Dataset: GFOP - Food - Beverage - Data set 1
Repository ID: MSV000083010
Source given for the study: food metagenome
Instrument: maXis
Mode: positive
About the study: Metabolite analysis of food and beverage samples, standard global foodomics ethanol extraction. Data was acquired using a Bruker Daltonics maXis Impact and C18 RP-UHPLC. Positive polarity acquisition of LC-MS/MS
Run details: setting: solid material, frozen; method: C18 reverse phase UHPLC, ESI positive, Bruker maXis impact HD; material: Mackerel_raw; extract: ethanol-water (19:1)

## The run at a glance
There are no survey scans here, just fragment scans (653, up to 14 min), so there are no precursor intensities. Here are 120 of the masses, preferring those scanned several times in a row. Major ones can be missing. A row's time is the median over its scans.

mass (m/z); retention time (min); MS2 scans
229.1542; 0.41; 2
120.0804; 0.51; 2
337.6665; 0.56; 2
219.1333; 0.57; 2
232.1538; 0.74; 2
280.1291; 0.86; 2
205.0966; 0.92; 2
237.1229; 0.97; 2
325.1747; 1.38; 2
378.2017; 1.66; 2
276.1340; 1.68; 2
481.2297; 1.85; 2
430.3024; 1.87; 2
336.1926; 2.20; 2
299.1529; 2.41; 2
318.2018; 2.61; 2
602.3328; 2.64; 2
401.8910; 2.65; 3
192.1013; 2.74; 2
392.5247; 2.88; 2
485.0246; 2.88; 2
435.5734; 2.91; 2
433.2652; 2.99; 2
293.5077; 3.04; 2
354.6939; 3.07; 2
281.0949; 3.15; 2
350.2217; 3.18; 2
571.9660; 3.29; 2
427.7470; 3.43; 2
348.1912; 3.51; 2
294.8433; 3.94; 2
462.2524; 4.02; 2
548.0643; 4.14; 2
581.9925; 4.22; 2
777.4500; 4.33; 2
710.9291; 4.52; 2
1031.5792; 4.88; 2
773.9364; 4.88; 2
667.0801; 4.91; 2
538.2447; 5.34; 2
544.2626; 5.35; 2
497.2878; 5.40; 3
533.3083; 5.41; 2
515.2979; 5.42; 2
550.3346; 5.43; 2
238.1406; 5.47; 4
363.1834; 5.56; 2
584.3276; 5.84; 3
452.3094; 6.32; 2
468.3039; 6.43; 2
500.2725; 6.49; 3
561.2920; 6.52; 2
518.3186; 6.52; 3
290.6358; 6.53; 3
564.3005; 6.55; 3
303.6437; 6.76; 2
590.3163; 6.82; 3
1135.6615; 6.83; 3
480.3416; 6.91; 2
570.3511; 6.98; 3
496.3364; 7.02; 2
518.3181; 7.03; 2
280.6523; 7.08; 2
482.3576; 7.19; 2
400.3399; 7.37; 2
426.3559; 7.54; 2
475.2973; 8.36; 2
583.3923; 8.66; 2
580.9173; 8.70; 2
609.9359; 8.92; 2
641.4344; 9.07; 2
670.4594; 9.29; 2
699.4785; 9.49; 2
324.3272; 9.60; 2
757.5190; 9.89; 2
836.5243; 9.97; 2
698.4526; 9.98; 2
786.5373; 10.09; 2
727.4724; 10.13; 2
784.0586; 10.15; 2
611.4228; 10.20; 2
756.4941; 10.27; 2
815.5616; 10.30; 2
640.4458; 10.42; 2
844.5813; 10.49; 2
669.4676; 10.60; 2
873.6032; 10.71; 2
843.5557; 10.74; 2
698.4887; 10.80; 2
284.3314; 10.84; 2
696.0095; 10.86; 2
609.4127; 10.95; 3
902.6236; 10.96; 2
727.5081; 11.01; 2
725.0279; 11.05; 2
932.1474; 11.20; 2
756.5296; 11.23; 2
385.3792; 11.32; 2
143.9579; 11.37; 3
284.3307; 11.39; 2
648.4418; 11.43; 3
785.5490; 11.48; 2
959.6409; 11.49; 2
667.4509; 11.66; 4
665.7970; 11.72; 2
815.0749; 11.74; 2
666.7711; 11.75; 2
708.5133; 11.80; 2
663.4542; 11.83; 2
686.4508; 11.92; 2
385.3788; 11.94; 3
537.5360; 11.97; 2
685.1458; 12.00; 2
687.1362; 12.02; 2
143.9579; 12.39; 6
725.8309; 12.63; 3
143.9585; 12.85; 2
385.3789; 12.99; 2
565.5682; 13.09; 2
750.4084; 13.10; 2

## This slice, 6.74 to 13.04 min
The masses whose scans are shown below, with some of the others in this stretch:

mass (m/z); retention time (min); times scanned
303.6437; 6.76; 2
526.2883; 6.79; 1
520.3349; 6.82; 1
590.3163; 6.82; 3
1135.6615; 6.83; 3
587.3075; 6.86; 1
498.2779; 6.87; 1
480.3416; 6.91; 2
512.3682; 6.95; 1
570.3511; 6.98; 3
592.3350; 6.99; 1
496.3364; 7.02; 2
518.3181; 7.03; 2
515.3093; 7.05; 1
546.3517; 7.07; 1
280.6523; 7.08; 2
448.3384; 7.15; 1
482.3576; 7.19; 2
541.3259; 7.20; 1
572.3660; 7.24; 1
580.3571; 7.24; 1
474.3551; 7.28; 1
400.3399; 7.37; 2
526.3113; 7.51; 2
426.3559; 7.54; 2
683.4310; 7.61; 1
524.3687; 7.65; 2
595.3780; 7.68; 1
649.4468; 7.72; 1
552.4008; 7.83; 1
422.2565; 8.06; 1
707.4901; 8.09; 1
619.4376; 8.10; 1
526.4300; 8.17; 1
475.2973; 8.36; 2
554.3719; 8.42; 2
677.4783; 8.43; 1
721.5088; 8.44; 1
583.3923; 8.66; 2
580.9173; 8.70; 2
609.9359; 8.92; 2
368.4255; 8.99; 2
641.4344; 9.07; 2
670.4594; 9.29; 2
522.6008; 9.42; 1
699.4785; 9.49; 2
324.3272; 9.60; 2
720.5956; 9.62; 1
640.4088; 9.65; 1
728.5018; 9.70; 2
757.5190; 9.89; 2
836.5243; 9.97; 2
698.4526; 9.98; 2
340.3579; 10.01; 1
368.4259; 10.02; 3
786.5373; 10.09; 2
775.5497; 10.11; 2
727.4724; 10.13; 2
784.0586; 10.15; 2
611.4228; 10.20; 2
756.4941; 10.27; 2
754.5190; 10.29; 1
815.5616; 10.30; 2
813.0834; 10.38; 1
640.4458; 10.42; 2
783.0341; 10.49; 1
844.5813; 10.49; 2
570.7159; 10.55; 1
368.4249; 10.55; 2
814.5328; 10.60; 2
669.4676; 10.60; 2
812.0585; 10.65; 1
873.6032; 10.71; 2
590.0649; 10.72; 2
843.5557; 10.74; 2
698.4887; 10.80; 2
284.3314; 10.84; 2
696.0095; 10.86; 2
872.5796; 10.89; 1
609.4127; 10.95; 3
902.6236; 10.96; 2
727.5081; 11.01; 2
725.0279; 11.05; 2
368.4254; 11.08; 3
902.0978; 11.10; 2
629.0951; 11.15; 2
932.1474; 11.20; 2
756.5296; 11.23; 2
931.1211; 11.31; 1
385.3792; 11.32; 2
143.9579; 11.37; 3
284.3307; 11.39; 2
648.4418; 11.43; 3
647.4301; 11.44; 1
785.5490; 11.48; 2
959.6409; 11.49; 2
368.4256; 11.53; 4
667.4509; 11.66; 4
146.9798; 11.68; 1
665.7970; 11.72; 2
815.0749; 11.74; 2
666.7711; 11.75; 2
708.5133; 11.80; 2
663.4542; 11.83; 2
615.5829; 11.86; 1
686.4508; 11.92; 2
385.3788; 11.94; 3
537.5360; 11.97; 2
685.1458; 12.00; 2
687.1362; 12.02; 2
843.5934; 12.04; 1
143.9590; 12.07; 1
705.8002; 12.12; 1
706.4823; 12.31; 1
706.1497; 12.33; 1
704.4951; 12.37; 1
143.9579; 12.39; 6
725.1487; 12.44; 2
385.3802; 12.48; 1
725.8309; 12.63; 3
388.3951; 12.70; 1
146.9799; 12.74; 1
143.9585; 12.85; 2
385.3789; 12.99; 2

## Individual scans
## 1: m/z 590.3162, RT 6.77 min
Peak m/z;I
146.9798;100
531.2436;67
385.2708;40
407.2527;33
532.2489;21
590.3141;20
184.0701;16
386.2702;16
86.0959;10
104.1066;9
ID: Tentatively the lipid LPC 22:6 (C30H50NO7P, [M+Na]+). (p = 0.67).
Peaks:
  86.0959: C5H12N+
  104.1066: C5H14NO+
  146.9798: C2H5NaO4P+
  531.2436: C27H41NaO7P+ loss of C3H9N
  590.3141: precursor

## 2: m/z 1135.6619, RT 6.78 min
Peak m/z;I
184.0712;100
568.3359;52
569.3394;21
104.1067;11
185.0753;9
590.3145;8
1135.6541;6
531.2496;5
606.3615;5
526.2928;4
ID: Comes out with scan 1, and the two masses fit one molecule, C30H50NO7P, as [M+Na]+ there and [2M+H]+ here. The ion is then C60H101N2O14P2+.
Peaks:
  104.1067: C5H14NO+
  184.0712: C5H15NO4P+
  1135.6541: precursor

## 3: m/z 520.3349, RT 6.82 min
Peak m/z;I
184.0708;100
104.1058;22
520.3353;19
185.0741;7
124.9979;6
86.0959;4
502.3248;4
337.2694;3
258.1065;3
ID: Fragments are those of a lysophosphatidylcholine. Mass fits LPC 18:2, C26H50NO7P, as [M+H]+.
Peaks:
  86.0959: C5H12N+
  104.1058: C5H14NO+
  124.9979: C2H6O4P+
  184.0708: C5H15NO4P+
  520.3353: precursor

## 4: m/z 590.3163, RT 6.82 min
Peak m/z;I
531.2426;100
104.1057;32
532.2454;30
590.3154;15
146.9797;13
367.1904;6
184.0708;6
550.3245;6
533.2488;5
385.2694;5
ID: Tentatively the lipid LPC 22:6 (C30H50NO7P, [M+Na]+). (p = 0.62).
Peaks:
  104.1057: C5H14NO+
  146.9797: C2H5NaO4P+
  531.2426: C27H41NaO7P+ loss of C3H9N
  590.3154: precursor

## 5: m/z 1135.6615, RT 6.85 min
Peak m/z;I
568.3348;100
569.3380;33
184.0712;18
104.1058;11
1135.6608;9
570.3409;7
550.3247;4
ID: Appears at about the same time as scan 1, and the two masses fit one molecule, C30H50NO7P, as [M+Na]+ there and [2M+H]+ here. So this ion is probably C60H101N2O14P2+.

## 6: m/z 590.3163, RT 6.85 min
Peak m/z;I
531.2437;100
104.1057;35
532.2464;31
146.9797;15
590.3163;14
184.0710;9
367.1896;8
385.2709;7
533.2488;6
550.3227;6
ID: Tentatively the lipid LPC 22:6 (C30H50NO7P, [M+Na]+). (p = 0.62).
Peaks:
  104.1057: C5H14NO+
  146.9797: C2H5NaO4P+
  531.2437: C27H41NaO7P+ loss of C3H9N

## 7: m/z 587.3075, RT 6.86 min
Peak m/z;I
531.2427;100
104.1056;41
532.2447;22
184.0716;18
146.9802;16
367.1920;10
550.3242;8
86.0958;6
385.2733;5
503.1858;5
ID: Precursor loses C4H8 to 531.2427. Fragments with one fitting formula: 104.1056 C5H14NO+, 86.0958 C5H12N+. Often a marker: 104.1056 (choline); isomers are possible. Formula: undetermined. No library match.

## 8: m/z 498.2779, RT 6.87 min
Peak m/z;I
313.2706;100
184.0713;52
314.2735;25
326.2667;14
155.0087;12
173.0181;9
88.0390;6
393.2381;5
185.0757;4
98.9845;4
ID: Probably LPS 16:0, C22H44NO9P, as [M+H]+. (p = 0.70).
Peaks:
  88.0390: C3H6NO2+
  98.9845: H4O4P+
  155.0087: C3H8O5P+
  173.0181: C3H10O6P+
  184.0713: C5H15NO4P+
  313.2706: C19H37O3+ loss of C3H8NO6P
  326.2667: C19H36NO3+ loss of C3H9O6P
  393.2381: C19H38O6P+ loss of C3H7NO3

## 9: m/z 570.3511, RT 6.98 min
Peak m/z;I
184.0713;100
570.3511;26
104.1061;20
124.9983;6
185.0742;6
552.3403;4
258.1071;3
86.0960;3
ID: Lipid: LPC 22:5 (C30H52NO7P, [M+H]+).
Peaks:
  104.1061: C5H14NO+
  124.9983: C2H6O4P+
  184.0713: C5H15NO4P+
  552.3403: C30H51NO6P+ loss of H2O
  570.3511: precursor

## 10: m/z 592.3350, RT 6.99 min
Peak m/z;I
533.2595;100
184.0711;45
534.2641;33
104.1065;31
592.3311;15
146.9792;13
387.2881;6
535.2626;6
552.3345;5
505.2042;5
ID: Appears at about the same time as scan 9, and together they fit one molecule, C30H52NO7P, as [M+H]+ there and [M+Na]+ here. Tentatively the lipid LPC 22:5 (C30H52NO7P, [M+Na]+). (p = 0.55).
Peaks:
  104.1065: C5H14NO+
  533.2595: C27H43NaO7P+ loss of C3H9N
  592.3311: precursor

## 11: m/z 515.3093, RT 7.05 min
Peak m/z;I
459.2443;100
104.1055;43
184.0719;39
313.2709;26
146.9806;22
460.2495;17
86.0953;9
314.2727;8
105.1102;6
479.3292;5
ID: Precursor loses C4H8 to 459.2443. Fragments with one fitting formula: 104.1055 C5H14NO+, 86.0953 C5H12N+. Often a marker: 104.1055 (choline); isomers are possible. Ranked ion formulas (unconfirmed): C29H43N2O6+ 0.11. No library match.

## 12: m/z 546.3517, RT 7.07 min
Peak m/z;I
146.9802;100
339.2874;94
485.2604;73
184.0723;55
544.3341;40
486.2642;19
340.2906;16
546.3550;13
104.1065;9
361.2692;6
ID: The ion is C28H53NO7P+.

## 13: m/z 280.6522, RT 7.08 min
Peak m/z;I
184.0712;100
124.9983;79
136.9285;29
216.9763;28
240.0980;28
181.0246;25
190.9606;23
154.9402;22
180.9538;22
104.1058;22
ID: Formula: undetermined. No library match.

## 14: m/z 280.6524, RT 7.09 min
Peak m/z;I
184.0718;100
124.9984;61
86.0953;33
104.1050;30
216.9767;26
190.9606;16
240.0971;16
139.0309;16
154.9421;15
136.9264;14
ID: Reads as inorganic or metal-containing ion. A better scan would help confirm this. (p = 0.57)

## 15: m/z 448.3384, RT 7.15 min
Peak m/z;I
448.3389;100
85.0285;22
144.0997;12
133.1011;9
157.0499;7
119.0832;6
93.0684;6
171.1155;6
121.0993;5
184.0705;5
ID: The ion is C27H46NO4+. A better scan would help confirm this. (p = 0.94).
Peaks:
  85.0285: C4H5O2+
  93.0684: C7H9+
  119.0832: C9H11+
  121.0993: C9H13+
  133.1011: C10H13+
  144.0997: C7H14NO2+
  157.0499: C7H9O4+
  171.1155: C13H15+
  448.3389: precursor

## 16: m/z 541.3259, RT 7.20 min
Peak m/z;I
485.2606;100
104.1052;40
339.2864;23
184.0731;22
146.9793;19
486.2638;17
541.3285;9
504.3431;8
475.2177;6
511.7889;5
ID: Precursor loses C4H8 to 485.2606. Fragments with one fitting formula: 104.1052 C5H14NO+. Often a marker: 104.1052 (choline); isomers are possible. Formula: undetermined. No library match.

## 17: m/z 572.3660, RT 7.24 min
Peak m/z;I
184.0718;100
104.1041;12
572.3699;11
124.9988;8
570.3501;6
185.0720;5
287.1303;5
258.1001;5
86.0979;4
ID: Tentatively the lipid LPC 22:4 (C30H54NO7P, [M+H]+). (p = 0.52).
Peaks:
  124.9988: C2H6O4P+
  184.0718: C5H15NO4P+
  572.3699: precursor

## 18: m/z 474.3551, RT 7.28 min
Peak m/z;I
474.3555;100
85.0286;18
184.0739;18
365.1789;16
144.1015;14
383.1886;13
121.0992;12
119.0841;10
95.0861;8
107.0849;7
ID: Fragments with one fitting formula: 95.0861 C7H11+, 85.0286 C4H5O2+. Formula: undetermined. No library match.

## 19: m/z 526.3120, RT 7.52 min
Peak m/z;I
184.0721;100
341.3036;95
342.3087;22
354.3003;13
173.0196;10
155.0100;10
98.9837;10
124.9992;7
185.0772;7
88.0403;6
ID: Tentatively the lipid LPS 18:0 (C24H48NO9P, [M+H]+). (p = 0.58).
Peaks:
  88.0403: C3H6NO2+
  98.9837: H4O4P+
  124.9992: C2H6O4P+
  173.0196: C3H10O6P+
  341.3036: C21H41O3+ loss of C3H8NO6P
  354.3003: C21H40NO3+ loss of C3H9O6P

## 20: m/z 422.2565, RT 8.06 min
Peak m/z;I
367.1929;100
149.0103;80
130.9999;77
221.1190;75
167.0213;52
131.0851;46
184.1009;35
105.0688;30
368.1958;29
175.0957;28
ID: Formula: undetermined. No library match.

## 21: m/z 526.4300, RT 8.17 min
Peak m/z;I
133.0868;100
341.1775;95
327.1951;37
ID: Best ion formula, uncertain: C27H60NO8+. A better scan would help confirm this. (p = 0.78).
Peaks:
  327.1951: C14H31O8+ loss of C13H29N

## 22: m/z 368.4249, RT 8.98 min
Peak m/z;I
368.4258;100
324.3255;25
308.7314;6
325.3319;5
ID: Best ion formula, uncertain: C25H54N+.

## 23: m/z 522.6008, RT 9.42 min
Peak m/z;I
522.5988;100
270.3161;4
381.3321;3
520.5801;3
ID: Best ion formula, uncertain: C36H76N+. A better scan would help confirm this.

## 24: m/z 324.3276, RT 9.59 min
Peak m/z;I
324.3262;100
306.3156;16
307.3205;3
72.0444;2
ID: Ion C21H42NO+, likely [M+H]+ of C21H41NO; structure open. (p = 0.76).
Peaks:
  72.0444: C3H6NO+
  306.3156: C21H40N+ loss of H2O
  324.3262: precursor

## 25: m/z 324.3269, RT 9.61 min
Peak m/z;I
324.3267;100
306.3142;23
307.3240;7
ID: Ion C21H42NO+, likely [M+H]+ of C21H41NO; structure open. (p = 0.76).
Peaks:
  306.3142: C21H40N+ loss of H2O
  324.3267: precursor

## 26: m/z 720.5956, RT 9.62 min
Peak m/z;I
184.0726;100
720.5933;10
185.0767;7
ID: Probably PC O-32:0, C40H82NO7P, as [M+H]+. (p = 0.72)

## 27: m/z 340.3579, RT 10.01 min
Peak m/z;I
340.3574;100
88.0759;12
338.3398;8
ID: Ion C22H46NO+, likely [M+H]+ of C22H45NO; structure open. A better scan would help confirm this. (p = 0.86).
Peaks:
  88.0759: C4H10NO+
  340.3574: precursor
Chance of each structure for C22H45NO [M+H]+:
  4-octadecylmorpholine, CCCCCCCCCCCCCCCCCCN1CCOCC1 0.13
  N-octadecylbutanamide, CCCCCCCCCCCCCCCCCCNC(=O)CCC 0.03
  none of these 0.84

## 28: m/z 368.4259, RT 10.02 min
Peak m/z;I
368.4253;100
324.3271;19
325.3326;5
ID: Best ion formula, uncertain: C25H54N+. A better scan would help confirm this.

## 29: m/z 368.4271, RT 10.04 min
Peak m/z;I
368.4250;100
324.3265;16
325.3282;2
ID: Best ion formula, uncertain: C25H54N+. A better scan would help confirm this.

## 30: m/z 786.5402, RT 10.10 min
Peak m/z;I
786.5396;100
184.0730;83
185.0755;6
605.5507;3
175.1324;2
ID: Best ion formula, uncertain: C46H77NO7P+. This ion alone may not settle the call. (p = 0.77)

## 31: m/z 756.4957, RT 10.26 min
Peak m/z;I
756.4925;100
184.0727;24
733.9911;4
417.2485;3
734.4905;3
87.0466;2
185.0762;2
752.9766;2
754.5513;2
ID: Probably PC 36:8, C44H72NO8P, as [M+H-H2O]+. A better scan would help confirm this. (p = 0.72)

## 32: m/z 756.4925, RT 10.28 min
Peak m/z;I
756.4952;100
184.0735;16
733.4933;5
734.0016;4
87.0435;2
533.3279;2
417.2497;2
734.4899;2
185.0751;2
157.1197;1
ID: Tentatively the lipid PC 36:8 (C44H72NO8P, [M+H-H2O]+). A better scan would help confirm this. (p = 0.70).
Peaks:
  87.0435: C4H7O2+
  157.1197: C9H17O2+
  417.2497: C25H38O3P+
  756.4952: precursor

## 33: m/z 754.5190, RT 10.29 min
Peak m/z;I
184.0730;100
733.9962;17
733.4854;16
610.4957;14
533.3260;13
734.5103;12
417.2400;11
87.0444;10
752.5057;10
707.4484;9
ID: Precursor loses HF to 734.5103. Fragments with one fitting formula: 87.0444 C4H7O2+. Formula: undetermined. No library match.

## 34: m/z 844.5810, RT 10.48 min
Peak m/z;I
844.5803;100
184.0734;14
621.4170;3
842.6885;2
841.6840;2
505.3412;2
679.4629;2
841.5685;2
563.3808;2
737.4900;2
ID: Best ion formula, uncertain: C49H83NO8P+. A better scan would help confirm this. (p = 0.73).
Peaks:
  505.3412: C30H50O4P+
  563.3808: C33H56O5P+
  844.5803: precursor

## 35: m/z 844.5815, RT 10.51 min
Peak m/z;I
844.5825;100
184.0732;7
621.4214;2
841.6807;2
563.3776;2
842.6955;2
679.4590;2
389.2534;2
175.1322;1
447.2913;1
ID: Best ion formula, uncertain: C49H83NO8P+. A better scan would help confirm this. (p = 0.73).
Peaks:
  175.1322: C9H19O3+
  621.4214: C36H62O6P+
  844.5825: precursor

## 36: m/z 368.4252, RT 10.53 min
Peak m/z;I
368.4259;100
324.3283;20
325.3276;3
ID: Best ion formula, uncertain: C25H54N+. A better scan would help confirm this.

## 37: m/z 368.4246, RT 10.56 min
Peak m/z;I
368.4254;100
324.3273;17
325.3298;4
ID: Best ion formula, uncertain: C25H54N+. A better scan would help confirm this.

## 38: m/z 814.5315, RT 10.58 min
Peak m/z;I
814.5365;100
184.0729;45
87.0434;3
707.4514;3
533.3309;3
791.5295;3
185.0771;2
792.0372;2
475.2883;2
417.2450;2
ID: Best ion formula, uncertain: C47H77NO8P+. A better scan would help confirm this. (p = 0.80).
Peaks:
  87.0434: C4H7O2+
  814.5365: precursor

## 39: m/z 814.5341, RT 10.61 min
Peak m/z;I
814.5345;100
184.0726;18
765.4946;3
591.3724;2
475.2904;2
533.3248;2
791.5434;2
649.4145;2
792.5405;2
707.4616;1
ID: Best ion formula, uncertain: C47H77NO8P+. A better scan would help confirm this. (p = 0.83).
Peaks:
  475.2904: C28H44O4P+
  707.4616: C40H68O8P+ loss of C7H9N
  814.5345: precursor

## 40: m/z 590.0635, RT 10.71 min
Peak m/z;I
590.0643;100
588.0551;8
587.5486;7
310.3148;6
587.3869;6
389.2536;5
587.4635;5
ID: Reads as inorganic or metal-containing ion. A better scan would help confirm this. (p = 0.60)

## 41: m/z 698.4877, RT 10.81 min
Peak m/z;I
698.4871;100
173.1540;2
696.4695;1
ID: Best ion formula, uncertain: C39H70O8P+. What was isolated is the M+1 isotope of that ion. (p = 0.51)

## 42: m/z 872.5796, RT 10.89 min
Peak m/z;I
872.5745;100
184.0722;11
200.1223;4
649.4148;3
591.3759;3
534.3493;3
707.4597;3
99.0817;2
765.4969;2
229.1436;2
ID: Best ion formula, uncertain: C50H83NO9P+. (p = 0.52).
Peaks:
  229.1436: C12H21O4+
  591.3759: C34H56O6P+
  649.4148: C37H62O7P+
  872.5745: precursor

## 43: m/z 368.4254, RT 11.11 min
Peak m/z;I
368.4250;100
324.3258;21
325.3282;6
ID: Best ion formula, uncertain: C25H54N+. A better scan would help confirm this.

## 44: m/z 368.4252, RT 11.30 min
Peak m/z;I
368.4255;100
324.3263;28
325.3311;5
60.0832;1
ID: Best ion formula, uncertain: C25H54N+. A better scan would help confirm this.

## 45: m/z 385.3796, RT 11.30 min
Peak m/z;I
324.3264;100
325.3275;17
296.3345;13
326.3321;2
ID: Ion C23H49N2O2+, likely [M+H]+ of C23H48N2O2; structure open. (p = 0.72).
Peaks:
  324.3264: C21H42NO+ loss of C2H7NO
Chance of each structure for C23H48N2O2 [M+H]+:
  N,N-dimethyl-3-(octadecanoylamino)propan-1-amine oxide, CCCCCCCCCCCCCCCCCC(=O)NCCC[N+](C)(C)[O-] 0.31
  none of these 0.69

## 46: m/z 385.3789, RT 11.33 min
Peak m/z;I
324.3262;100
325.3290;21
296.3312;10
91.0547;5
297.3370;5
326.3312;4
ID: Ion C23H49N2O2+, likely [M+H]+ of C23H48N2O2; structure open. (p = 0.72).
Peaks:
  91.0547: C7H7+
  296.3312: C20H42N+ loss of C3H7NO2
  324.3262: C21H42NO+ loss of C2H7NO
Chance of each structure for C23H48N2O2 [M+H]+:
  N,N-dimethyl-3-(octadecanoylamino)propan-1-amine oxide, CCCCCCCCCCCCCCCCCC(=O)NCCC[N+](C)(C)[O-] 0.30
  none of these 0.70

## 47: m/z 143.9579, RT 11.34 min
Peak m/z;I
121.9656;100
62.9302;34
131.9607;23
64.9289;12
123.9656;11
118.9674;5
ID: Reads as inorganic or metal-containing ion. (p = 0.80)

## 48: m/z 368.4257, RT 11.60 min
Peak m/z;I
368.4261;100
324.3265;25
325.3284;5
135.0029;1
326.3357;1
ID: Best ion formula, uncertain: C25H54N+. A better scan would help confirm this.

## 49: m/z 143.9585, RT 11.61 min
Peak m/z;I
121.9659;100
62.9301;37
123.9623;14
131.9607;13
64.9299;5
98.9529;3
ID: Reads as inorganic or metal-containing ion. (p = 0.80)

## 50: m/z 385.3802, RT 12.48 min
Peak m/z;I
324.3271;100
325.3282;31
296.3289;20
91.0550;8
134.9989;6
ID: Ion C23H49N2O2+, likely [M+H]+ of C23H48N2O2; structure open. (p = 0.71).
Peaks:
  91.0550: C7H7+
  296.3289: C20H42N+ loss of C3H7NO2
  324.3271: C21H42NO+ loss of C2H7NO
Chance of each structure for C23H48N2O2 [M+H]+:
  N,N-dimethyl-3-(octadecanoylamino)propan-1-amine oxide, CCCCCCCCCCCCCCCCCC(=O)NCCC[N+](C)(C)[O-] 0.30
  none of these 0.70

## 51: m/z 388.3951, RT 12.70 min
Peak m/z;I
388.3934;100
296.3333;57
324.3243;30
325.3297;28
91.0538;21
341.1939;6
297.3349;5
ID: The ion is C27H50N+.

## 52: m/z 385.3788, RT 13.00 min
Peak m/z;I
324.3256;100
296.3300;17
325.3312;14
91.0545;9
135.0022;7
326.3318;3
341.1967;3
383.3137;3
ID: Ion C23H49N2O2+, likely [M+H]+ of C23H48N2O2; structure open. (p = 0.70).
Peaks:
  91.0545: C7H7+
  296.3300: C20H42N+ loss of C3H7NO2
  324.3256: C21H42NO+ loss of C2H7NO
Chance of each structure for C23H48N2O2 [M+H]+:
  N,N-dimethyl-3-(octadecanoylamino)propan-1-amine oxide, CCCCCCCCCCCCCCCCCC(=O)NCCC[N+](C)(C)[O-] 0.30
  none of these 0.70

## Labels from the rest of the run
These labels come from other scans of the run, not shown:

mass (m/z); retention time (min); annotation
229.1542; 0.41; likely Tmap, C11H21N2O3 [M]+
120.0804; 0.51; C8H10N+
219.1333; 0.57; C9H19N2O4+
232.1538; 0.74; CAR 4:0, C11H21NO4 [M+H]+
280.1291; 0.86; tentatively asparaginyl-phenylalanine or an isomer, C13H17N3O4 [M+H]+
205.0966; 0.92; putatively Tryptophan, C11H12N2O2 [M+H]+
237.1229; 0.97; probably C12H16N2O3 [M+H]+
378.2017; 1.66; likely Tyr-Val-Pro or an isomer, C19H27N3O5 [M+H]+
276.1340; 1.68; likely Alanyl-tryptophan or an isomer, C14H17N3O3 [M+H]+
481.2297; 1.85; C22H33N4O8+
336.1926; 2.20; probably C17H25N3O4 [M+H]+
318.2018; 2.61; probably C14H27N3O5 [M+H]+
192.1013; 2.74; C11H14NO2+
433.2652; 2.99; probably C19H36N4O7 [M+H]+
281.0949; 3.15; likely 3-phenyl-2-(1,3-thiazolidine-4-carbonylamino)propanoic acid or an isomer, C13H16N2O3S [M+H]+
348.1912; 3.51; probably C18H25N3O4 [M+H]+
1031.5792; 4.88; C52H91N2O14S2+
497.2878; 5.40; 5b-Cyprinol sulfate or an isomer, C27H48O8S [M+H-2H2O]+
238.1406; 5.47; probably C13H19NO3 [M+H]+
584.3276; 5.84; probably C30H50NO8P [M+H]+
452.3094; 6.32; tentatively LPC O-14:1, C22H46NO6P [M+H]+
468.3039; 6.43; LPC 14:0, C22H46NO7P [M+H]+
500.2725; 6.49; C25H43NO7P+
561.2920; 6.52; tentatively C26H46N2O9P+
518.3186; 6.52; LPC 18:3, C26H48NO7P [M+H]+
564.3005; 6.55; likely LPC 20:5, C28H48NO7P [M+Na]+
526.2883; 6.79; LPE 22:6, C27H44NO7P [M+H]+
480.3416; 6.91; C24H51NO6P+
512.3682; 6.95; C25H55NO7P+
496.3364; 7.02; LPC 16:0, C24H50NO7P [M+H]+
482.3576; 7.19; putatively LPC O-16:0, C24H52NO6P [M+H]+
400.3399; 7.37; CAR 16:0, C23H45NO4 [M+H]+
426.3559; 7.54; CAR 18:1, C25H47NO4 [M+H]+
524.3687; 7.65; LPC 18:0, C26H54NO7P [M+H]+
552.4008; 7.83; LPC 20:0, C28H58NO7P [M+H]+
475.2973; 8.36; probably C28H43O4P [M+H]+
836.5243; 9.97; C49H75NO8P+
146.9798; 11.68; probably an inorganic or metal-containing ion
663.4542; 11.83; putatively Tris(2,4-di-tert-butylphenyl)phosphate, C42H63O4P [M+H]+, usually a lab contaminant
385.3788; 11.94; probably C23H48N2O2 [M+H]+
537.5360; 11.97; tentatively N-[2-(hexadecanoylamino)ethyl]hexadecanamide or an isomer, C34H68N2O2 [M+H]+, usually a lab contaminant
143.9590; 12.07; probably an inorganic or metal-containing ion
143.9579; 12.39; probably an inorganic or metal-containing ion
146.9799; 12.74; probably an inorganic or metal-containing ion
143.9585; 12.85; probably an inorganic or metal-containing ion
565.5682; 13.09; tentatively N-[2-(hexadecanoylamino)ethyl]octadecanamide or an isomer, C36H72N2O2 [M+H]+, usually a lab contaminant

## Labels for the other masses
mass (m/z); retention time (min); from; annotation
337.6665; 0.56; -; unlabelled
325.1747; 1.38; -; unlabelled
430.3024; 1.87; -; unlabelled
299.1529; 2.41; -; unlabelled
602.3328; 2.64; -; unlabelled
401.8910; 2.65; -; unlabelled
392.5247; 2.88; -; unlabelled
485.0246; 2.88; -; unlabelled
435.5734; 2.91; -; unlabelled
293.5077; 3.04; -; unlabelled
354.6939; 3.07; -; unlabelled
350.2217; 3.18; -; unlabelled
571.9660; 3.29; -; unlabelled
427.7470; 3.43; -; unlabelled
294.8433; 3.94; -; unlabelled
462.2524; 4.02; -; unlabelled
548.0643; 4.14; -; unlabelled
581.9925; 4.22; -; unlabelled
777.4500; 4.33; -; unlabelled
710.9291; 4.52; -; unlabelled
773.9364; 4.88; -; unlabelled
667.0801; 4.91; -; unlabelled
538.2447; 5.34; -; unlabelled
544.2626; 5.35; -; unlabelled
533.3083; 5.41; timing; probably [M+H]+ of the molecule that gives 497.2878 (5b-Cyprinol sulfate or an isomer)
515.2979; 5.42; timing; probably [M+H-H2O]+ of the molecule that gives 497.2878 (5b-Cyprinol sulfate or an isomer)
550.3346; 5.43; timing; probably [M+NH4]+ of the molecule that gives 497.2878 (5b-Cyprinol sulfate or an isomer)
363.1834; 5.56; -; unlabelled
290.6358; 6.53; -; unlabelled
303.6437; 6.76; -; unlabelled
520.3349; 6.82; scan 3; LPC 18:2, C26H50NO7P [M+H]+
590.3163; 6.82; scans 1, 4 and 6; tentatively LPC 22:6, C30H50NO7P [M+Na]+
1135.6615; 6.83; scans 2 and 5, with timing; probably [2M+H]+ of the molecule that gives 590.3163 (tentatively LPC 22:6)
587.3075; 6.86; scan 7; unlabelled
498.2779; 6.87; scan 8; likely LPS 16:0, C22H44NO9P [M+H]+
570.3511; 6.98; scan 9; LPC 22:5, C30H52NO7P [M+H]+
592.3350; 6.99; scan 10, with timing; probably [M+Na]+ of the molecule that gives 570.3511 (LPC 22:5)
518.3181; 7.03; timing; probably [M+Na]+ of the molecule that gives 496.3364 (LPC 16:0)
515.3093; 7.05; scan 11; unlabelled
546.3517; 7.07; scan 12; probably C28H53NO7P+
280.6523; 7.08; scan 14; probably an inorganic or metal-containing ion
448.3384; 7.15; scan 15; probably C27H46NO4+
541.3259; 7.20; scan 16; unlabelled
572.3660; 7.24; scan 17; tentatively LPC 22:4, C30H54NO7P [M+H]+
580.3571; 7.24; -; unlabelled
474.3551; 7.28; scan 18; unlabelled
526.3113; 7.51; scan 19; tentatively LPS 18:0, C24H48NO9P [M+H]+
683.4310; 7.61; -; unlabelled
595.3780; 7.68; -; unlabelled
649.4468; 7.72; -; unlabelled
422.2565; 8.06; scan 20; unlabelled
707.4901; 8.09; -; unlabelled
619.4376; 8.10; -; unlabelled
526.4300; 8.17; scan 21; tentatively C27H60NO8+
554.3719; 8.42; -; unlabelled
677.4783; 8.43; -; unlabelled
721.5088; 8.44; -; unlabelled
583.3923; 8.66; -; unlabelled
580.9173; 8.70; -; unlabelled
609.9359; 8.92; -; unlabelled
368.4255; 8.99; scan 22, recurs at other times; tentatively C25H54N+ (perhaps background, or a peak's tail)
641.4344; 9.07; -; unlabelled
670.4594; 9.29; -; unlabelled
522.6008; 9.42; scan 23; tentatively C36H76N+
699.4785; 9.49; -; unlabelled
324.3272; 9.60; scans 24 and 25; probably C21H41NO [M+H]+
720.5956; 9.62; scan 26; likely PC O-32:0, C40H82NO7P [M+H]+
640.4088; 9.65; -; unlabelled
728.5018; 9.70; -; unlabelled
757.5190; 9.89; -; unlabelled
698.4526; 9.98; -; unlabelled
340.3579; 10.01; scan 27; probably C22H45NO [M+H]+
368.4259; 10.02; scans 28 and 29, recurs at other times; tentatively C25H54N+ (perhaps background, or a peak's tail)
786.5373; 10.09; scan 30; tentatively C46H77NO7P+
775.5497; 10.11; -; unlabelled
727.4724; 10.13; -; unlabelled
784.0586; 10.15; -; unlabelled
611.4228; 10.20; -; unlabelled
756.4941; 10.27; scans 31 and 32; likely PC 36:8, C44H72NO8P [M+H-H2O]+
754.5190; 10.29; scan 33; unlabelled
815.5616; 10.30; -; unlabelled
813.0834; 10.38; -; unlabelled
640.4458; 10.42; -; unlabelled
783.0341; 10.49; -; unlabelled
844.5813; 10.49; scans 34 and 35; tentatively C49H83NO8P+
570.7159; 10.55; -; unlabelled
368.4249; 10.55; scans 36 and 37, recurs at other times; tentatively C25H54N+ (perhaps background, or a peak's tail)
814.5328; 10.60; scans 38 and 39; tentatively C47H77NO8P+
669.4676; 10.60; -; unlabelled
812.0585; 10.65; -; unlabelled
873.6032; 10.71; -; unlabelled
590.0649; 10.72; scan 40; probably an inorganic or metal-containing ion
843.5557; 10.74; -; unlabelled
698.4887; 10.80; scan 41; perhaps an isotope peak of C39H70O8P+
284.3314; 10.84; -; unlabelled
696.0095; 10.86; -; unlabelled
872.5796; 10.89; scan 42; tentatively C50H83NO9P+
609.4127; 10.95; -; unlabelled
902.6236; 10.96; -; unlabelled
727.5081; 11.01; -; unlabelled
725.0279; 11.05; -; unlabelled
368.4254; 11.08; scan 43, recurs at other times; tentatively C25H54N+ (perhaps background, or a peak's tail)
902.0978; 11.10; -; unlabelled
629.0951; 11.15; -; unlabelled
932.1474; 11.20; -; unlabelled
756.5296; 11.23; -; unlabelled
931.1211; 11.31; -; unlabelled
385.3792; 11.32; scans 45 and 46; probably C23H48N2O2 [M+H]+
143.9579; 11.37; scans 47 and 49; probably an inorganic or metal-containing ion
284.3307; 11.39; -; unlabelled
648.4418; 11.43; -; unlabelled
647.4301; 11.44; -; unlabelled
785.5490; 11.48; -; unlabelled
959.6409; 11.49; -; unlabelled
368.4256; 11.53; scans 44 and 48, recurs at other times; tentatively C25H54N+ (perhaps background, or a peak's tail)
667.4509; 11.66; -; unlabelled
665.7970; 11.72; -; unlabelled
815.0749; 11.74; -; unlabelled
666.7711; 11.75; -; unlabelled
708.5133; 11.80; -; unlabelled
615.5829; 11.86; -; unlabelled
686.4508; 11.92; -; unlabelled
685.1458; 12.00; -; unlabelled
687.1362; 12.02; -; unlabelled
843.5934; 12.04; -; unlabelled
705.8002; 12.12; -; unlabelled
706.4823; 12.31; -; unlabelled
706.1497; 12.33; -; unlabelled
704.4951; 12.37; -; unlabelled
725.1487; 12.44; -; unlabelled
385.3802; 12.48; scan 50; probably C23H48N2O2 [M+H]+
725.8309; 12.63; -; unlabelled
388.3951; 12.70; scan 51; probably C27H50N+
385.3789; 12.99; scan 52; probably C23H48N2O2 [M+H]+
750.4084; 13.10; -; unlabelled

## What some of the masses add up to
- At 5.40 min, 4 masses probably come from one molecule, 5b-Cyprinol sulfate or an isomer (C27H48O8S): 497.2878 [M+H-2H2O]+, 533.3083 [M+H]+, 550.3346 [M+NH4]+ and 515.2979 [M+H-H2O]+.
- At 6.82 min, 2 masses probably come from one molecule, tentatively LPC 22:6 (C30H50NO7P): 590.3163 [M+Na]+ and 1135.6615 [2M+H]+.
- At 6.98 min, 2 masses probably come from one molecule, LPC 22:5 (C30H52NO7P): 570.3511 [M+H]+ and 592.3350 [M+Na]+.
- At 7.02 min, 2 masses probably come from one molecule, LPC 16:0 (C24H50NO7P): 496.3364 [M+H]+ and 518.3181 [M+Na]+.